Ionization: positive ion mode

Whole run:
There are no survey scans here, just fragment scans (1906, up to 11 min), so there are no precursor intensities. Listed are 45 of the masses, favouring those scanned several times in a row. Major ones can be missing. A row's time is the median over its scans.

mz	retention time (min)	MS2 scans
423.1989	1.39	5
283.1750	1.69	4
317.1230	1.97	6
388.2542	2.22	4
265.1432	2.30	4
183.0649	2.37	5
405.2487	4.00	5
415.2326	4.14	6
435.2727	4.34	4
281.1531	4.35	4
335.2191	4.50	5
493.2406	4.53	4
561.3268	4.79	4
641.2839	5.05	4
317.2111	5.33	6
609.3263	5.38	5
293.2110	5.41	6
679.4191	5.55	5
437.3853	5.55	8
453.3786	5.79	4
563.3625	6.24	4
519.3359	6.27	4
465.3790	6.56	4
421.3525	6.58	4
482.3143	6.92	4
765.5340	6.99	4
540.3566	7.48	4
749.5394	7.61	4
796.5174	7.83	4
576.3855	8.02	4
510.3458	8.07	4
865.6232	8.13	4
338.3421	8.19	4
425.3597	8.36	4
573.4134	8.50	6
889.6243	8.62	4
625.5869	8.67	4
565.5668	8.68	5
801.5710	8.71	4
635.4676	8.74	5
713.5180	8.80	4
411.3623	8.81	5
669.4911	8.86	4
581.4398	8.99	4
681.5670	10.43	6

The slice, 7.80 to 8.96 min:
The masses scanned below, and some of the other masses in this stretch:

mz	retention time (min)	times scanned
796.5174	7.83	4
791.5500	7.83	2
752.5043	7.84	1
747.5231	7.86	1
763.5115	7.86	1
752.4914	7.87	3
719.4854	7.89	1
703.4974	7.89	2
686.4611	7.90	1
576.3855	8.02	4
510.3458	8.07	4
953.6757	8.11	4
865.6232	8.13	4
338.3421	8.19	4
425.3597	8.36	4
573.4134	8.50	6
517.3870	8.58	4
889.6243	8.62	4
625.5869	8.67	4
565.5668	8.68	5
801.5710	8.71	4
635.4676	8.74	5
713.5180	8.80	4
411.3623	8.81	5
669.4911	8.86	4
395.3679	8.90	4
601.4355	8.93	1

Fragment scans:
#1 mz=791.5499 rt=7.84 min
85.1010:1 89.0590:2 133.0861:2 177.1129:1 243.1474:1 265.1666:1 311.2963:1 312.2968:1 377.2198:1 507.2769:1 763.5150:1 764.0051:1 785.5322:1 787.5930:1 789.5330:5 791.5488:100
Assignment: Ion formula probably C40H80NaO13+.

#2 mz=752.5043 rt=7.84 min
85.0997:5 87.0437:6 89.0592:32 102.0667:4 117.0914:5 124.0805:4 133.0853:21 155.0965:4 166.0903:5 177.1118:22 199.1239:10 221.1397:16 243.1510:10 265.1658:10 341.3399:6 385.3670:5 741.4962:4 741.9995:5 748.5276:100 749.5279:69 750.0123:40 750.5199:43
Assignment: Small ions: 117.0914 C6H13O2+, 89.0592 C4H9O2+, 87.0437 C4H7O2+. Possible markers: 89.0592 (polyethylene glycol unit).

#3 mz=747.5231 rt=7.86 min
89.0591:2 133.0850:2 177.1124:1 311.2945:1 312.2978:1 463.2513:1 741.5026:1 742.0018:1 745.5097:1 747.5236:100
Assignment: [M+Na]+ of C38H76O12; a weak lead is CCCCCCCCCCCCCCCCCC(=O)OCCOCCOCCOCCOCCOCCOCCOCCOCCOCCO or something close to it.
Peaks: 747.5236 precursor; 463.2513 C20H40NaO10+; 311.2945 C20H39O2+; 133.0850 C6H13O3+; 89.0591 C4H9O2+

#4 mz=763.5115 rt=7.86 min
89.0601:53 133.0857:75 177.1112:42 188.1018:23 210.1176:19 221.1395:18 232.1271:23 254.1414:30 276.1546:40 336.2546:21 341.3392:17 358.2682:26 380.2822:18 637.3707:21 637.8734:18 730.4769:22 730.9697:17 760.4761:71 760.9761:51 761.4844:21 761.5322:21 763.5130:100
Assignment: Small ions: 133.0857 C6H13O3+, 89.0601 C4H9O2+. Possible markers: 133.0857 (polyethylene glycol unit), 89.0601 (polyethylene glycol unit).

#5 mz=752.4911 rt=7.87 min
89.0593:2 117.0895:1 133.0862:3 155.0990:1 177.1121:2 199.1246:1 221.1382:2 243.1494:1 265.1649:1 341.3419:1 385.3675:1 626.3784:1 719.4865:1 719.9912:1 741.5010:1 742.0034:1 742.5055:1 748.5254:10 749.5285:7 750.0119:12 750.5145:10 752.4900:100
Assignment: Small ions: 133.0862 C6H13O3+, 89.0593 C4H9O2+. Possible markers: 133.0862 (polyethylene glycol unit), 89.0593 (polyethylene glycol unit).

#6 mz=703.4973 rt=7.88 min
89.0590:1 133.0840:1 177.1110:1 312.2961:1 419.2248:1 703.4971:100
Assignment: Likely formula C36H72O11 ([M+Na]+, ion C36H72NaO11+). This scan alone may not settle the call.
Structure candidates for C36H72O11 [M+Na]+, most likely first: CCCCCCCCCCCCCCCCCC(=O)OCCOCCOCCOCCOCCOCCOCCOCCOCCO: 35%; something else: 65%
Peaks: 703.4971 precursor; 419.2248 C18H36NaO9+; 89.0590 C4H9O2+

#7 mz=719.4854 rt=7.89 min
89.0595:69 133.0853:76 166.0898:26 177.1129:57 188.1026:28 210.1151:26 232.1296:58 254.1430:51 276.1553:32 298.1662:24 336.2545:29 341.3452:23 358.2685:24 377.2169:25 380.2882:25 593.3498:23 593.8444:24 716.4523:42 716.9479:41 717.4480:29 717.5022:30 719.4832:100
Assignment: Small ions: 89.0595 C4H9O2+. Possible markers: 89.0595 (polyethylene glycol unit).

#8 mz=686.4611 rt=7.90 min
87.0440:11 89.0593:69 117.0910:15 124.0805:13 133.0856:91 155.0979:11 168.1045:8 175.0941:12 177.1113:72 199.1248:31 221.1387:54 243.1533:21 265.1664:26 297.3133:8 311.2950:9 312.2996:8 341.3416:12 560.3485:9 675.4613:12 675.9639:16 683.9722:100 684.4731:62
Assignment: Small ions: 133.0856 C6H13O3+, 117.0910 C6H13O2+, 89.0593 C4H9O2+, 87.0440 C4H7O2+. Possible markers: 133.0856 (polyethylene glycol unit), 89.0593 (polyethylene glycol unit).

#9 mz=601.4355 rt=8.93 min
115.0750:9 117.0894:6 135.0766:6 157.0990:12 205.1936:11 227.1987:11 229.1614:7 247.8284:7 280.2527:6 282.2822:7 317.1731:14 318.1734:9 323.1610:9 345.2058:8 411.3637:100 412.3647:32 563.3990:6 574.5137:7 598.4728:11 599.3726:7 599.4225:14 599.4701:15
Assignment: Small ions: 115.0750 C6H11O2+.

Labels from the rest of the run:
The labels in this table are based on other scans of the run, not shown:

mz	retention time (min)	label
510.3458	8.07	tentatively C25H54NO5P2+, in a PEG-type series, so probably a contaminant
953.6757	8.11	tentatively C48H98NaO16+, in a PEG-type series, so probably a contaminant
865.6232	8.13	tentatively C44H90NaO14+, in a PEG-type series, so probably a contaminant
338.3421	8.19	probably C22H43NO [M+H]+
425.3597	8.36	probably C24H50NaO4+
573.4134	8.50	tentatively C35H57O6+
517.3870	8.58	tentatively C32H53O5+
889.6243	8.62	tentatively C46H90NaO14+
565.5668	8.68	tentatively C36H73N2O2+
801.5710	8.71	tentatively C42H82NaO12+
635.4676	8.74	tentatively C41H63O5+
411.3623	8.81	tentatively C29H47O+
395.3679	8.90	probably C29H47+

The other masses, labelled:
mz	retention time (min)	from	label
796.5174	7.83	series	probably an ethoxylated polymer, one of a series with steps of C2H4O
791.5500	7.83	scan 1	tentatively C40H80NaO13+
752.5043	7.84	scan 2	unknown
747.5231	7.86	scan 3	tentatively CCCCCCCCCCCCCCCCCC(=O)OCCOCCOCCOCCOCCOCCOCCOCCOCCOCCO or an isomer, C38H76O12 [M+Na]+, usually a lab contaminant
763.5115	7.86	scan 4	unknown
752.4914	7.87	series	probably an ethoxylated polymer, one of a series with steps of C2H4O
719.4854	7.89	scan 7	unknown
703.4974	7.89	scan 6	probably C36H72O11 [M+Na]+
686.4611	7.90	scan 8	unknown
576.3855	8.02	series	probably an ethoxylated polymer, one of a series with steps of C2H4O
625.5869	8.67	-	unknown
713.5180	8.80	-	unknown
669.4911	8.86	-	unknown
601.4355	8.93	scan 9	unknown